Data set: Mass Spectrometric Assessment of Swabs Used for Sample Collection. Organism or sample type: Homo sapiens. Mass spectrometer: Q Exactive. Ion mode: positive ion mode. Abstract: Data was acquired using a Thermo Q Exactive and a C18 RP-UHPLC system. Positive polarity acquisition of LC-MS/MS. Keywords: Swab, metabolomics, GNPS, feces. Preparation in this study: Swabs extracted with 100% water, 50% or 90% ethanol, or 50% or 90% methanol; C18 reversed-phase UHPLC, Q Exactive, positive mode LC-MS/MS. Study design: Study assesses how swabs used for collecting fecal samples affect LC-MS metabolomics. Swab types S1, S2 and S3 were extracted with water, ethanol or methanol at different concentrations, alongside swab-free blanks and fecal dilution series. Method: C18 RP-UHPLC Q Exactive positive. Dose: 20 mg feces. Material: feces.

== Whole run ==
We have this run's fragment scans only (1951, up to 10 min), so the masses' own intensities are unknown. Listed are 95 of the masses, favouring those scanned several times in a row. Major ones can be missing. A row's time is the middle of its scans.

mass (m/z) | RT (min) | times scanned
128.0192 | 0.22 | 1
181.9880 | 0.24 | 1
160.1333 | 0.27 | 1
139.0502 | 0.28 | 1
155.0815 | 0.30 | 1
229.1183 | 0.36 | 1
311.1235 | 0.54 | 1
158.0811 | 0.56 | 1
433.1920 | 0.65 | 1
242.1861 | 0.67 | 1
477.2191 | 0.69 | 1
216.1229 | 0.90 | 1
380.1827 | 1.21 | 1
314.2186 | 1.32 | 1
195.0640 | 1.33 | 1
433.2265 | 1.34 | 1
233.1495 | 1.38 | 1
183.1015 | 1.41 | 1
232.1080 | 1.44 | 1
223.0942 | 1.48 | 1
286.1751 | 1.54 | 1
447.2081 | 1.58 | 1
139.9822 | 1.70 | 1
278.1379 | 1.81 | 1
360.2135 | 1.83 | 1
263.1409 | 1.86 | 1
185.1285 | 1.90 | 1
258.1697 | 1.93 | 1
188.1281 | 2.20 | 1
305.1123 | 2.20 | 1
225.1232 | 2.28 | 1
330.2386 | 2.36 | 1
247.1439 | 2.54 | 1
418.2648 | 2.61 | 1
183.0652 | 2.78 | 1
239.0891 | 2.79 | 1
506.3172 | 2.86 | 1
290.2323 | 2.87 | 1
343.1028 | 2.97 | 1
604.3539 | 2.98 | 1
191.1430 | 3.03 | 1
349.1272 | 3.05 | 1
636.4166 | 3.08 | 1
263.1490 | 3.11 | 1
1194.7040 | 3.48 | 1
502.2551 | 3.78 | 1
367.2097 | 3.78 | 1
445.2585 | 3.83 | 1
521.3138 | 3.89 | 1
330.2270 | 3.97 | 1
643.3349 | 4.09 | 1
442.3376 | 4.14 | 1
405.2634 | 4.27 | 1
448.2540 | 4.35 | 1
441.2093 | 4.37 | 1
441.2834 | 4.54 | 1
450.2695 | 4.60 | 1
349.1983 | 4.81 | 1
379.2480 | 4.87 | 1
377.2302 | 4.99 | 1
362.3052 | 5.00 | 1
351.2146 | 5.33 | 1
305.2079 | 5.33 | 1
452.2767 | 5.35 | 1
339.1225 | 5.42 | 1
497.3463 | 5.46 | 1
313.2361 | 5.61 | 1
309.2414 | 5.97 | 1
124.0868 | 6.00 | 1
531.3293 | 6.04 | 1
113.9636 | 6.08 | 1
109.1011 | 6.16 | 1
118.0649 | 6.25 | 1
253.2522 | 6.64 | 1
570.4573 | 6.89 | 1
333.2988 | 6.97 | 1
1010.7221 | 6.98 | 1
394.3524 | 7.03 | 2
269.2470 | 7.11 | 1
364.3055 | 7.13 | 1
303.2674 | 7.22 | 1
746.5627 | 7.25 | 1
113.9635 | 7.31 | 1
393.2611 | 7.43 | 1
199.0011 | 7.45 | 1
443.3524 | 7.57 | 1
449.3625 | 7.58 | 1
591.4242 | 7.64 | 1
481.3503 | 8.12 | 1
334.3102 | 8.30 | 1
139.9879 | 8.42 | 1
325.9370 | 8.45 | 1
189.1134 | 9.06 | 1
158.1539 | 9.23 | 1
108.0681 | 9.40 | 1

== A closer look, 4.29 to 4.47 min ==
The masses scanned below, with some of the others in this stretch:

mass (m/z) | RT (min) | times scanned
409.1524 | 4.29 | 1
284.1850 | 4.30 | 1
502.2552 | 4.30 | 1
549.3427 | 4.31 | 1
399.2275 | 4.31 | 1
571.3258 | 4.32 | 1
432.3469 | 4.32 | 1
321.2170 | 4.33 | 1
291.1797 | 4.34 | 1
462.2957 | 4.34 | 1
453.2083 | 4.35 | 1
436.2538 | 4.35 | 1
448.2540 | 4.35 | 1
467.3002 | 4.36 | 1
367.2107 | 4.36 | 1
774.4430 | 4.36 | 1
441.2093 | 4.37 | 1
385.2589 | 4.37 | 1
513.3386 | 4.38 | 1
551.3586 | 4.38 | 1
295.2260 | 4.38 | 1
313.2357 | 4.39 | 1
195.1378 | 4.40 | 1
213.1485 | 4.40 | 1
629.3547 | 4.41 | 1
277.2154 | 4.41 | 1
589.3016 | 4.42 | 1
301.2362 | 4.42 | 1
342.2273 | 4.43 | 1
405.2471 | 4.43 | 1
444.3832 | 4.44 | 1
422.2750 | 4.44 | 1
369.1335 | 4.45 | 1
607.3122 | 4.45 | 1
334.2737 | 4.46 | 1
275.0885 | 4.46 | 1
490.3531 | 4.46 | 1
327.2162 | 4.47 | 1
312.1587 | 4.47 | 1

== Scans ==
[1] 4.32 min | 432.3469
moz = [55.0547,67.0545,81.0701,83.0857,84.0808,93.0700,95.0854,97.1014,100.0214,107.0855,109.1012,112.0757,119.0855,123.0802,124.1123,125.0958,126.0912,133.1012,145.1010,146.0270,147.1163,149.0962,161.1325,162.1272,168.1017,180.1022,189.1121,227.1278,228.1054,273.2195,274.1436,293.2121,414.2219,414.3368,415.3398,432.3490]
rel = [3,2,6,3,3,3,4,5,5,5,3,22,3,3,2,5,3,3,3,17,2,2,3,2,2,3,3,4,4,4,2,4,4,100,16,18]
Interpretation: Ion C27H46NO3+, likely [M+H]+ of C27H45NO3; structure open. Class: Steroids and steroid derivatives.
Peaks:
- m/z 81.0701 C6H9+
- m/z 97.1014 C7H13+
- m/z 107.0855 C8H11+
- m/z 112.0757 C6H10NO+
- m/z 125.0958 C8H13O+
- m/z 293.2121 C18H29O3+
- m/z 414.3368 C27H44NO2+ (loss of H2O)
- m/z 432.3490 precursor

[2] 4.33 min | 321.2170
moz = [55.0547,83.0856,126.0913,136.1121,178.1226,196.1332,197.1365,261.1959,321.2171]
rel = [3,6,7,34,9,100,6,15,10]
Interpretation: Best ion formula, uncertain: C18H29N2O3+.
Peaks:
- m/z 83.0856 C6H11+
- m/z 126.0913 C7H12NO+
- m/z 136.1121 C9H14N+
- m/z 178.1226 C11H16NO+
- m/z 196.1332 C11H18NO2+
- m/z 261.1959 C16H25N2O+ (loss of C2H4O2)
- m/z 321.2171 precursor

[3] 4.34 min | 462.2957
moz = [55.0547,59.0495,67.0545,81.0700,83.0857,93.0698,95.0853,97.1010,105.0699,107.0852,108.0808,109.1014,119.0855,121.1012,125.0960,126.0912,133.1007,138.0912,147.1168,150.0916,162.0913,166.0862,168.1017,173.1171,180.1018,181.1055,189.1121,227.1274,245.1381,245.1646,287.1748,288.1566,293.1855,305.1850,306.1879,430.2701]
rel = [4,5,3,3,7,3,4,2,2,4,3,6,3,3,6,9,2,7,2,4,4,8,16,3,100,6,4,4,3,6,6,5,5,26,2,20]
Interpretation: Precursor loses CH4O to 430.2701. Low-mass fragments fit 109.1014 C8H13+, 83.0857 C6H11+. Ranked ion formulas (unconfirmed): C25H40N3O5+ 0.25.

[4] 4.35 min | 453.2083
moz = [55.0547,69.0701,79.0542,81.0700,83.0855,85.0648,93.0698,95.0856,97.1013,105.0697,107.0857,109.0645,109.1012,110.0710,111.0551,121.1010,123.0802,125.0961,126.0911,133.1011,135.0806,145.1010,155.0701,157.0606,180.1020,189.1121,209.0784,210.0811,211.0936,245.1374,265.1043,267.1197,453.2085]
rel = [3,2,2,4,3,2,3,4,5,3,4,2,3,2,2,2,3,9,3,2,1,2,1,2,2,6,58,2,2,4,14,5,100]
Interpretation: Ion C21H34NaO9+, likely [M+Na]+ of C21H34O9; structure open.
Peaks:
- m/z 55.0547 C4H7+
- m/z 81.0700 C6H9+
- m/z 83.0855 C6H11+
- m/z 93.0698 C7H9+
- m/z 95.0856 C7H11+
- m/z 97.1013 C7H13+
- m/z 105.0697 C8H9+
- m/z 107.0857 C8H11+
- m/z 109.1012 C8H13+
- m/z 123.0802 C8H11O+
- m/z 125.0961 C8H13O+
- m/z 189.1121 C9H17O4+
- m/z 209.0784 C9H14NaO4+
- m/z 211.0936 C9H16NaO4+
- m/z 265.1043 C12H18NaO5+
- m/z 267.1197 C12H20NaO5+
- m/z 453.2085 precursor

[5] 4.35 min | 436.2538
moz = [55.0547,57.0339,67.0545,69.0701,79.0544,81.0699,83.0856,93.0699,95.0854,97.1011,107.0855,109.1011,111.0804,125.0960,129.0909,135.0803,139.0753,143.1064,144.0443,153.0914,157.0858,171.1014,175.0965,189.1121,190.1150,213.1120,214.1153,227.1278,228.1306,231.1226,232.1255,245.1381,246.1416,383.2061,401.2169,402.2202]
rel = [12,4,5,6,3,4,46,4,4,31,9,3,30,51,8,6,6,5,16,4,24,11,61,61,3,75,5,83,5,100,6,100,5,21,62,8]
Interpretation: Best ion formula, uncertain: C20H38NO9+.
Peaks:
- m/z 55.0547 C4H7+
- m/z 57.0339 C3H5O+
- m/z 67.0545 C5H7+
- m/z 69.0701 C5H9+
- m/z 83.0856 C6H11+
- m/z 97.1011 C7H13+
- m/z 107.0855 C8H11+
- m/z 111.0804 C7H11O+
- m/z 125.0960 C8H13O+
- m/z 129.0909 C7H13O2+
- m/z 135.0803 C9H11O+
- m/z 139.0753 C8H11O2+
- m/z 143.1064 C8H15O2+
- m/z 153.0914 C9H13O2+
- m/z 157.0858 C8H13O3+
- m/z 171.1014 C9H15O3+
- m/z 175.0965 C8H15O4+
- m/z 189.1121 C9H17O4+
- m/z 213.1120 C11H17O4+
- m/z 227.1278 C12H19O4+
- m/z 231.1226 C11H19O5+
- m/z 245.1381 C12H21O5+
- m/z 383.2061 C20H31O7+ (loss of 2 H2O + NH3)
- m/z 401.2169 C20H33O8+ (loss of H2O + NH3)

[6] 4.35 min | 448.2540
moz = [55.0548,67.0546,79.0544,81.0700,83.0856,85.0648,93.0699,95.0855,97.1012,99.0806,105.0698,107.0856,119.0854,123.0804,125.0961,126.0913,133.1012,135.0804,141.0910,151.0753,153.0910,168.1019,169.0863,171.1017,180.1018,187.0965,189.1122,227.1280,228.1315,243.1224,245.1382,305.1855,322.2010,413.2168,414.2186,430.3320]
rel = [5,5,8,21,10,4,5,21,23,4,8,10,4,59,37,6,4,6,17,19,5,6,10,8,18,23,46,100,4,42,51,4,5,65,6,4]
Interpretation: Appears at about the same time as scan 4, and together they fit one molecule, C21H34O9, as [M+Na]+ there and [M+NH4]+ here. The ion is then C21H38NO9+.
Peaks:
- m/z 55.0548 C4H7+
- m/z 67.0546 C5H7+
- m/z 79.0544 C6H7+
- m/z 81.0700 C6H9+
- m/z 83.0856 C6H11+
- m/z 85.0648 C5H9O+
- m/z 93.0699 C7H9+
- m/z 95.0855 C7H11+
- m/z 97.1012 C7H13+
- m/z 105.0698 C8H9+
- m/z 107.0856 C8H11+
- m/z 119.0854 C9H11+
- m/z 123.0804 C8H11O+
- m/z 125.0961 C8H13O+
- m/z 133.1012 C10H13+
- m/z 135.0804 C9H11O+
- m/z 141.0910 C8H13O2+
- m/z 151.0753 C9H11O2+
- m/z 153.0910 C9H13O2+
- m/z 168.1019 C9H14NO2+
- m/z 169.0863 C9H13O3+
- m/z 171.1017 C9H15O3+
- m/z 180.1018 C10H14NO2+
- m/z 187.0965 C9H15O4+
- m/z 189.1122 C9H17O4+
- m/z 227.1280 C12H19O4+
- m/z 243.1224 C12H19O5+
- m/z 245.1382 C12H21O5+
- m/z 322.2010 C18H28NO4+
- m/z 413.2168 C21H33O8+ (loss of H2O + NH3)

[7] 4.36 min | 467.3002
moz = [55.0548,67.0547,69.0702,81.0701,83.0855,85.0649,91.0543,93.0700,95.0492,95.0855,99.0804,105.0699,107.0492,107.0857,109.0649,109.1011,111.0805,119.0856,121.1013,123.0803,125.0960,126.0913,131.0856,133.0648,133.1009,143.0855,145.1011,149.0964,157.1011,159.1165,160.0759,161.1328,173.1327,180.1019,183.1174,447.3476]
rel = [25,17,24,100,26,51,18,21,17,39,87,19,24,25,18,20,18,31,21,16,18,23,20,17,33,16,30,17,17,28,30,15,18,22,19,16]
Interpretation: Best ion formula, uncertain: C26H43O7+.
Peaks:
- m/z 55.0548 C4H7+
- m/z 67.0547 C5H7+
- m/z 69.0702 C5H9+
- m/z 81.0701 C6H9+
- m/z 83.0855 C6H11+
- m/z 85.0649 C5H9O+
- m/z 91.0543 C7H7+
- m/z 93.0700 C7H9+
- m/z 95.0492 C6H7O+
- m/z 95.0855 C7H11+
- m/z 99.0804 C6H11O+
- m/z 105.0699 C8H9+
- m/z 107.0492 C7H7O+
- m/z 107.0857 C8H11+
- m/z 109.0649 C7H9O+
- m/z 109.1011 C8H13+
- m/z 111.0805 C7H11O+
- m/z 119.0856 C9H11+
- m/z 121.1013 C9H13+
- m/z 123.0803 C8H11O+
- m/z 125.0960 C8H13O+
- m/z 131.0856 C10H11+
- m/z 133.0648 C9H9O+
- m/z 133.1009 C10H13+
- m/z 143.0855 C11H11+
- m/z 145.1011 C11H13+
- m/z 149.0964 C10H13O+
- m/z 157.1011 C12H13+
- m/z 159.1165 C12H15+
- m/z 161.1328 C12H17+
- m/z 173.1327 C13H17+
- m/z 183.1174 C14H15+

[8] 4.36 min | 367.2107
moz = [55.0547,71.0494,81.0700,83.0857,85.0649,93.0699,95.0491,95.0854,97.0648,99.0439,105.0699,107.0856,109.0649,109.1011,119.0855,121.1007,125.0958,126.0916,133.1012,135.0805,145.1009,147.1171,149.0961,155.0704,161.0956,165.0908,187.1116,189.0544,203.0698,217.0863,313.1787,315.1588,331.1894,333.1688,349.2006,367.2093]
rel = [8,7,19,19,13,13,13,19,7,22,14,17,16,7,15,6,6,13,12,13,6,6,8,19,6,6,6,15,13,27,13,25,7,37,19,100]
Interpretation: Best ion formula, uncertain: C20H31O6+. A better scan would help confirm this.
Peaks:
- m/z 55.0547 C4H7+
- m/z 71.0494 C4H7O+
- m/z 81.0700 C6H9+
- m/z 83.0857 C6H11+
- m/z 85.0649 C5H9O+
- m/z 93.0699 C7H9+
- m/z 95.0491 C6H7O+
- m/z 95.0854 C7H11+
- m/z 97.0648 C6H9O+
- m/z 99.0439 C5H7O2+
- m/z 105.0699 C8H9+
- m/z 107.0856 C8H11+
- m/z 109.0649 C7H9O+
- m/z 109.1011 C8H13+
- m/z 119.0855 C9H11+
- m/z 121.1007 C9H13+
- m/z 125.0958 C8H13O+
- m/z 133.1012 C10H13+
- m/z 135.0805 C9H11O+
- m/z 145.1009 C11H13+
- m/z 147.1171 C11H15+
- m/z 149.0961 C10H13O+
- m/z 155.0704 C8H11O3+
- m/z 161.0956 C11H13O+
- m/z 165.0908 C10H13O2+
- m/z 187.1116 C13H15O+
- m/z 189.0544 C11H9O3+
- m/z 313.1787 C20H25O3+ (loss of 3 H2O)
- m/z 315.1588 C19H23O4+
- m/z 331.1894 C20H27O4+ (loss of 2 H2O)
- m/z 333.1688 C19H25O5+
- m/z 349.2006 C20H29O5+ (loss of H2O)
- m/z 367.2093 precursor

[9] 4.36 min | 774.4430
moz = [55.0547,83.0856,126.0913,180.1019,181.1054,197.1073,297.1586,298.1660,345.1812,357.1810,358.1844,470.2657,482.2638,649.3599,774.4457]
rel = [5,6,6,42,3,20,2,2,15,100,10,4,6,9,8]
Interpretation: Low-mass fragments fit 83.0856 C6H11+, 55.0547 C4H7+.

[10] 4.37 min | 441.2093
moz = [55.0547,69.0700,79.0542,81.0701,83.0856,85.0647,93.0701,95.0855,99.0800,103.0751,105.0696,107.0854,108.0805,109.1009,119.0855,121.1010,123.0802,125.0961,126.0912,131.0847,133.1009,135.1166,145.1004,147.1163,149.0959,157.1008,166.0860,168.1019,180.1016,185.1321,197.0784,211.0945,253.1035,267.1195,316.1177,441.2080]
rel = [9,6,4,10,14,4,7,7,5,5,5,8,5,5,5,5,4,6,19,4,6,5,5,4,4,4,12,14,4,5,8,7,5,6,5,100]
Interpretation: Ion C20H34NaO9+, likely [M+Na]+ of C20H34O9; structure open. A better scan would help confirm this.
Peaks:
- m/z 55.0547 C4H7+
- m/z 69.0700 C5H9+
- m/z 79.0542 C6H7+
- m/z 81.0701 C6H9+
- m/z 83.0856 C6H11+
- m/z 85.0647 C5H9O+
- m/z 93.0701 C7H9+
- m/z 95.0855 C7H11+
- m/z 99.0800 C6H11O+
- m/z 103.0751 C5H11O2+
- m/z 105.0696 C8H9+
- m/z 107.0854 C8H11+
- m/z 109.1009 C8H13+
- m/z 119.0855 C9H11+
- m/z 121.1010 C9H13+
- m/z 123.0802 C8H11O+
- m/z 125.0961 C8H13O+
- m/z 131.0847 C10H11+
- m/z 133.1009 C10H13+
- m/z 135.1166 C10H15+
- m/z 145.1004 C11H13+
- m/z 147.1163 C11H15+
- m/z 149.0959 C10H13O+
- m/z 157.1008 C12H13+
- m/z 185.1321 C14H17+
- m/z 197.0784 C8H14NaO4+
- m/z 211.0945 C9H16NaO4+
- m/z 253.1035 C11H18NaO5+
- m/z 267.1195 C12H20NaO5+
- m/z 441.2080 precursor

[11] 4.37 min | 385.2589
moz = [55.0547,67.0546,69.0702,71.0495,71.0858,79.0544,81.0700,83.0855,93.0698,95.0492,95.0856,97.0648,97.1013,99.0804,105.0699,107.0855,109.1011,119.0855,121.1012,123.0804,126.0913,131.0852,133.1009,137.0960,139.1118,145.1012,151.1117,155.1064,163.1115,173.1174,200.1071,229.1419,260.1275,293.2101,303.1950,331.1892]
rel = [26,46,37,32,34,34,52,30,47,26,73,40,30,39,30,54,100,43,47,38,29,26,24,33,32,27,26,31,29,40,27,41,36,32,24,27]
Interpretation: Best ion formula, uncertain: C21H37O6+.
Peaks:
- m/z 55.0547 C4H7+
- m/z 67.0546 C5H7+
- m/z 69.0702 C5H9+
- m/z 71.0495 C4H7O+
- m/z 71.0858 C5H11+
- m/z 79.0544 C6H7+
- m/z 81.0700 C6H9+
- m/z 83.0855 C6H11+
- m/z 93.0698 C7H9+
- m/z 95.0492 C6H7O+
- m/z 95.0856 C7H11+
- m/z 97.0648 C6H9O+
- m/z 97.1013 C7H13+
- m/z 99.0804 C6H11O+
- m/z 105.0699 C8H9+
- m/z 107.0855 C8H11+
- m/z 109.1011 C8H13+
- m/z 119.0855 C9H11+
- m/z 121.1012 C9H13+
- m/z 123.0804 C8H11O+
- m/z 131.0852 C10H11+
- m/z 133.1009 C10H13+
- m/z 137.0960 C9H13O+
- m/z 139.1118 C9H15O+
- m/z 145.1012 C11H13+
- m/z 151.1117 C10H15O+
- m/z 155.1064 C9H15O2+
- m/z 163.1115 C11H15O+
- m/z 173.1174 C9H17O3+
- m/z 293.2101 C18H29O3+ (loss of C3H8O3)
- m/z 303.1950 C19H27O3+

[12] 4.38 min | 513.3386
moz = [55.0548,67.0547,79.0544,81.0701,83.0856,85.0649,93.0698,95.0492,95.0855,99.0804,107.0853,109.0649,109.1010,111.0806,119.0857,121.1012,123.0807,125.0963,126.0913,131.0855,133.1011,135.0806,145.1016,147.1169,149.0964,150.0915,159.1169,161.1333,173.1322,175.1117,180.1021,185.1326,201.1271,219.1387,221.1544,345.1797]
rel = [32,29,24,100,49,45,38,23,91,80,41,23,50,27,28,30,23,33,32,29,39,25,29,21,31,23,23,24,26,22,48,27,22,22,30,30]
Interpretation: Ion C28H49O8+, likely [M+H]+ of C28H48O8; structure open.
Peaks:
- m/z 55.0548 C4H7+
- m/z 67.0547 C5H7+
- m/z 79.0544 C6H7+
- m/z 81.0701 C6H9+
- m/z 83.0856 C6H11+
- m/z 85.0649 C5H9O+
- m/z 93.0698 C7H9+
- m/z 95.0492 C6H7O+
- m/z 95.0855 C7H11+
- m/z 99.0804 C6H11O+
- m/z 107.0853 C8H11+
- m/z 109.0649 C7H9O+
- m/z 109.1010 C8H13+
- m/z 111.0806 C7H11O+
- m/z 119.0857 C9H11+
- m/z 121.1012 C9H13+
- m/z 123.0807 C8H11O+
- m/z 125.0963 C8H13O+
- m/z 131.0855 C10H11+
- m/z 133.1011 C10H13+
- m/z 135.0806 C9H11O+
- m/z 145.1016 C11H13+
- m/z 147.1169 C11H15+
- m/z 149.0964 C10H13O+
- m/z 159.1169 C12H15+
- m/z 161.1333 C12H17+
- m/z 173.1322 C13H17+
- m/z 175.1117 C12H15O+
- m/z 185.1326 C14H17+
- m/z 201.1271 C14H17O+
- m/z 219.1387 C14H19O2+
- m/z 221.1544 C14H21O2+

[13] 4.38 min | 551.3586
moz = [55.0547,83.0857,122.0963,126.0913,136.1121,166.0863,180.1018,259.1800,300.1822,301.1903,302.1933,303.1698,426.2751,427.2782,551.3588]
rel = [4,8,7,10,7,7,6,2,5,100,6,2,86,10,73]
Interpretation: Best ion formula, uncertain: C32H47N4O4+.
Peaks:
- m/z 83.0857 C6H11+
- m/z 122.0963 C8H12N+
- m/z 126.0913 C7H12NO+
- m/z 136.1121 C9H14N+
- m/z 166.0863 C9H12NO2+
- m/z 180.1018 C10H14NO2+
- m/z 301.1903 C18H25N2O2+
- m/z 426.2751 C25H36N3O3+
- m/z 551.3588 precursor

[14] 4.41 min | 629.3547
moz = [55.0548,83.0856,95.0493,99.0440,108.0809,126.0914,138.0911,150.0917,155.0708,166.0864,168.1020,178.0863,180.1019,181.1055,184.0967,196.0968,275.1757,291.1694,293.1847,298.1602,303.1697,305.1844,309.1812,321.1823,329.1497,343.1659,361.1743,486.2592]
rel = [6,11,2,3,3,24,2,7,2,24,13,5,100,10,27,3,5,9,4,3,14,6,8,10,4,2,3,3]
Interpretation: Best ion formula, uncertain: C33H49N4O8+.
Peaks:
- m/z 55.0548 C4H7+
- m/z 83.0856 C6H11+
- m/z 126.0914 C7H12NO+
- m/z 150.0917 C9H12NO+
- m/z 166.0864 C9H12NO2+
- m/z 168.1020 C9H14NO2+
- m/z 178.0863 C10H12NO2+
- m/z 180.1019 C10H14NO2+
- m/z 184.0967 C9H14NO3+
- m/z 275.1757 C16H23N2O2+
- m/z 291.1694 C16H23N2O3+
- m/z 293.1847 C16H25N2O3+
- m/z 303.1697 C17H23N2O3+
- m/z 305.1844 C17H25N2O3+
- m/z 309.1812 C16H25N2O4+
- m/z 321.1823 C17H25N2O4+
- m/z 329.1497 C18H21N2O4+

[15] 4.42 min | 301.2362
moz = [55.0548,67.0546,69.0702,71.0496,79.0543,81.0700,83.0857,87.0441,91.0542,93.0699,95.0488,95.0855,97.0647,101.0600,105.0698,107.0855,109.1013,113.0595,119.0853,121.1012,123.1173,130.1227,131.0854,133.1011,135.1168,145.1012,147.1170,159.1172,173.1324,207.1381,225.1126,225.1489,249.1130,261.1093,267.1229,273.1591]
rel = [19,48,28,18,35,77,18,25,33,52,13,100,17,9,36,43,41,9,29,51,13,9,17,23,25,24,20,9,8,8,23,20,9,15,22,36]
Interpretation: Best ion formula, uncertain: C17H33O4+.
Peaks:
- m/z 55.0548 C4H7+
- m/z 67.0546 C5H7+
- m/z 69.0702 C5H9+
- m/z 71.0496 C4H7O+
- m/z 79.0543 C6H7+
- m/z 81.0700 C6H9+
- m/z 83.0857 C6H11+
- m/z 87.0441 C4H7O2+
- m/z 91.0542 C7H7+
- m/z 93.0699 C7H9+
- m/z 95.0488 C6H7O+
- m/z 95.0855 C7H11+
- m/z 97.0647 C6H9O+
- m/z 101.0600 C5H9O2+
- m/z 105.0698 C8H9+
- m/z 107.0855 C8H11+
- m/z 109.1013 C8H13+
- m/z 113.0595 C6H9O2+
- m/z 119.0853 C9H11+
- m/z 121.1012 C9H13+
- m/z 123.1173 C9H15+
- m/z 131.0854 C10H11+
- m/z 133.1011 C10H13+
- m/z 135.1168 C10H15+
- m/z 145.1012 C11H13+
- m/z 147.1170 C11H15+
- m/z 159.1172 C12H15+

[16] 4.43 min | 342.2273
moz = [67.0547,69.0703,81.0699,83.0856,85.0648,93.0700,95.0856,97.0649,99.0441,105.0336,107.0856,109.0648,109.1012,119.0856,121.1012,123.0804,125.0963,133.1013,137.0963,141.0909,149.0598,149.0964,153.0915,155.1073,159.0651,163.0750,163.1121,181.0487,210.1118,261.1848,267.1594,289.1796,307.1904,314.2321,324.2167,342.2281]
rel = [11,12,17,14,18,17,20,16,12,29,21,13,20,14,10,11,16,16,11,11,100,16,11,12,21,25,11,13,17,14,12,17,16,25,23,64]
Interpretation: The ion is C18H32NO5+. A better scan would help confirm this.
Peaks:
- m/z 67.0547 C5H7+
- m/z 69.0703 C5H9+
- m/z 81.0699 C6H9+
- m/z 83.0856 C6H11+
- m/z 85.0648 C5H9O+
- m/z 93.0700 C7H9+
- m/z 95.0856 C7H11+
- m/z 97.0649 C6H9O+
- m/z 99.0441 C5H7O2+
- m/z 105.0336 C7H5O+
- m/z 107.0856 C8H11+
- m/z 109.0648 C7H9O+
- m/z 109.1012 C8H13+
- m/z 119.0856 C9H11+
- m/z 121.1012 C9H13+
- m/z 123.0804 C8H11O+
- m/z 125.0963 C8H13O+
- m/z 133.1013 C10H13+
- m/z 137.0963 C9H13O+
- m/z 141.0909 C8H13O2+
- m/z 149.0598 C9H9O2+
- m/z 149.0964 C10H13O+
- m/z 153.0915 C9H13O2+
- m/z 155.1073 C9H15O2+
- m/z 159.0651 C7H11O4+
- m/z 163.0750 C10H11O2+
- m/z 163.1121 C11H15O+
- m/z 181.0487 C9H9O4+
- m/z 210.1118 C11H16NO3+
- m/z 261.1848 C17H25O2+
- m/z 267.1594 C15H23O4+ (loss of C3H9NO)
- m/z 289.1796 C18H25O3+ (loss of 2 H2O + NH3)
- m/z 307.1904 C18H27O4+ (loss of H2O + NH3)
- m/z 314.2321 C17H32NO4+ (loss of CO)
- m/z 324.2167 C18H30NO4+ (loss of H2O)
- m/z 342.2281 precursor

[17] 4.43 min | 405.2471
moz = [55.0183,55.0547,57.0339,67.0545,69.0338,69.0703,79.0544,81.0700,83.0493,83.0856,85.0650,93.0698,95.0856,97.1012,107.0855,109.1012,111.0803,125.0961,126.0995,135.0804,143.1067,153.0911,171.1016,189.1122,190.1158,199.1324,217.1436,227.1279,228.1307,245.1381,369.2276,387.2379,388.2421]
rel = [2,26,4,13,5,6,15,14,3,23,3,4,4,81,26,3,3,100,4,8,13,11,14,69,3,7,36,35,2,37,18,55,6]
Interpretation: Best ion formula, uncertain: C20H37O8+.
Peaks:
- m/z 55.0547 C4H7+
- m/z 67.0545 C5H7+
- m/z 69.0338 C4H5O+
- m/z 69.0703 C5H9+
- m/z 79.0544 C6H7+
- m/z 81.0700 C6H9+
- m/z 83.0856 C6H11+
- m/z 93.0698 C7H9+
- m/z 97.1012 C7H13+
- m/z 107.0855 C8H11+
- m/z 125.0961 C8H13O+
- m/z 135.0804 C9H11O+
- m/z 143.1067 C8H15O2+
- m/z 153.0911 C9H13O2+
- m/z 171.1016 C9H15O3+
- m/z 189.1122 C9H17O4+
- m/z 199.1324 C11H19O3+
- m/z 217.1436 C11H21O4+
- m/z 227.1279 C12H19O4+
- m/z 245.1381 C12H21O5+
- m/z 369.2276 C20H33O6+ (loss of 2 H2O)
- m/z 387.2379 C20H35O7+ (loss of H2O)

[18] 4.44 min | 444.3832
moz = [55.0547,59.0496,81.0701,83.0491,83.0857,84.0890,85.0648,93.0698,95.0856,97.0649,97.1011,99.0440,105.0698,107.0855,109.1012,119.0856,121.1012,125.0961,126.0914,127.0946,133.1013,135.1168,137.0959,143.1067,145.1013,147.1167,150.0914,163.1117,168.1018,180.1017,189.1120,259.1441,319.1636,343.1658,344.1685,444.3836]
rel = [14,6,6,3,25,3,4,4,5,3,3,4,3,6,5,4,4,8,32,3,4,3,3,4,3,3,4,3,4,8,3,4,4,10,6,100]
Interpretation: Best ion formula, uncertain: C29H50NO2+. A better scan would help confirm this.
Peaks:
- m/z 55.0547 C4H7+
- m/z 59.0496 C3H7O+
- m/z 81.0701 C6H9+
- m/z 83.0491 C5H7O+
- m/z 83.0857 C6H11+
- m/z 85.0648 C5H9O+
- m/z 93.0698 C7H9+
- m/z 95.0856 C7H11+
- m/z 97.0649 C6H9O+
- m/z 97.1011 C7H13+
- m/z 99.0440 C5H7O2+
- m/z 105.0698 C8H9+
- m/z 107.0855 C8H11+
- m/z 109.1012 C8H13+
- m/z 119.0856 C9H11+
- m/z 121.1012 C9H13+
- m/z 125.0961 C8H13O+
- m/z 126.0914 C7H12NO+
- m/z 133.1013 C10H13+
- m/z 135.1168 C10H15+
- m/z 137.0959 C9H13O+
- m/z 143.1067 C8H15O2+
- m/z 145.1013 C11H13+
- m/z 147.1167 C11H15+
- m/z 150.0914 C9H12NO+
- m/z 163.1117 C11H15O+
- m/z 168.1018 C9H14NO2+
- m/z 180.1017 C10H14NO2+
- m/z 444.3836 precursor

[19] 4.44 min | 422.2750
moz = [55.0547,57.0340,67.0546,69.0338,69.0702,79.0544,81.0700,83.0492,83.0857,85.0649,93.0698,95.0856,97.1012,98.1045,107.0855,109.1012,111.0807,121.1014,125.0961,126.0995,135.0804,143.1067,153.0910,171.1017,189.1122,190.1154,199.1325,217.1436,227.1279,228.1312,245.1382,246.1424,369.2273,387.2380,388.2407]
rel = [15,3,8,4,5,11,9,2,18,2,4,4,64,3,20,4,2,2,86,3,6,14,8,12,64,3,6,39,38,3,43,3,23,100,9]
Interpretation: Best ion formula, uncertain: C20H40NO8+.
Peaks:
- m/z 55.0547 C4H7+
- m/z 67.0546 C5H7+
- m/z 69.0338 C4H5O+
- m/z 69.0702 C5H9+
- m/z 79.0544 C6H7+
- m/z 81.0700 C6H9+
- m/z 83.0857 C6H11+
- m/z 93.0698 C7H9+
- m/z 97.1012 C7H13+
- m/z 107.0855 C8H11+
- m/z 125.0961 C8H13O+
- m/z 135.0804 C9H11O+
- m/z 143.1067 C8H15O2+
- m/z 153.0910 C9H13O2+
- m/z 171.1017 C9H15O3+
- m/z 189.1122 C9H17O4+
- m/z 199.1325 C11H19O3+
- m/z 217.1436 C11H21O4+
- m/z 227.1279 C12H19O4+
- m/z 245.1382 C12H21O5+
- m/z 369.2273 C20H33O6+ (loss of 2 H2O + NH3)
- m/z 387.2380 C20H35O7+ (loss of H2O + NH3)

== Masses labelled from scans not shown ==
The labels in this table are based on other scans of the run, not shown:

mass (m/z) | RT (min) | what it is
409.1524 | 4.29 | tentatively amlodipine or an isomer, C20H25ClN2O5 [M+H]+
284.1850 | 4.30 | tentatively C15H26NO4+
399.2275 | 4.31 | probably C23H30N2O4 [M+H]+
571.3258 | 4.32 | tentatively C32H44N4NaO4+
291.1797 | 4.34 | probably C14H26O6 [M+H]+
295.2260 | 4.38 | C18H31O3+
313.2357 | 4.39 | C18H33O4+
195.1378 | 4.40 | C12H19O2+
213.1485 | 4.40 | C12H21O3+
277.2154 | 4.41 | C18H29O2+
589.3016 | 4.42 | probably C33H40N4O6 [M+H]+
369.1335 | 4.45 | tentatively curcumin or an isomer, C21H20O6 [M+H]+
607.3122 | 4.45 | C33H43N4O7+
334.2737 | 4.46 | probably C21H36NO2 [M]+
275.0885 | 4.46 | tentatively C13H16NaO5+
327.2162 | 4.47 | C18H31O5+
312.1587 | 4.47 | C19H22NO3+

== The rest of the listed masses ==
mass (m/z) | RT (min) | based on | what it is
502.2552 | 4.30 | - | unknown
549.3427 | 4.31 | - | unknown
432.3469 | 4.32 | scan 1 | probably C27H45NO3 [M+H]+
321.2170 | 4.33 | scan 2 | tentatively C18H29N2O3+
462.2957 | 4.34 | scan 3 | unknown
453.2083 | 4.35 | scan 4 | probably C21H34O9 [M+Na]+
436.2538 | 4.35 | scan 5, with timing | probably [M+NH4]+ of the molecule that gives 441.2093 (C20H34O9)
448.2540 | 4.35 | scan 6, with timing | probably [M+NH4]+ of the molecule that gives 453.2083 (C21H34O9)
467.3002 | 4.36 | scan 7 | tentatively C26H43O7+
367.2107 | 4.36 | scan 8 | tentatively C20H31O6+
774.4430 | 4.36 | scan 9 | unknown
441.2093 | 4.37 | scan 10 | probably C20H34O9 [M+Na]+
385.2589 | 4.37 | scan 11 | tentatively C21H37O6+
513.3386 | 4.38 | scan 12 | probably C28H48O8 [M+H]+
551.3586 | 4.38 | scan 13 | tentatively C32H47N4O4+
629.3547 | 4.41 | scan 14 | tentatively C33H49N4O8+
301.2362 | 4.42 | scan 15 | tentatively C17H33O4+
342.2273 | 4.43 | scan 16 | probably C18H32NO5+
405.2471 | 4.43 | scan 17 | tentatively C20H37O8+
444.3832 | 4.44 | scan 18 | tentatively C29H50NO2+
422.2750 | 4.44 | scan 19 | tentatively C20H40NO8+
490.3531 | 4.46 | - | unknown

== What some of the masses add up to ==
- At 4.35 min, 2 masses probably come from one molecule, C21H34O9: 453.2083 [M+Na]+ and 448.2540 [M+NH4]+.
- At 4.37 min, 2 masses probably come from one molecule, C20H34O9: 441.2093 [M+Na]+ and 436.2538 [M+NH4]+.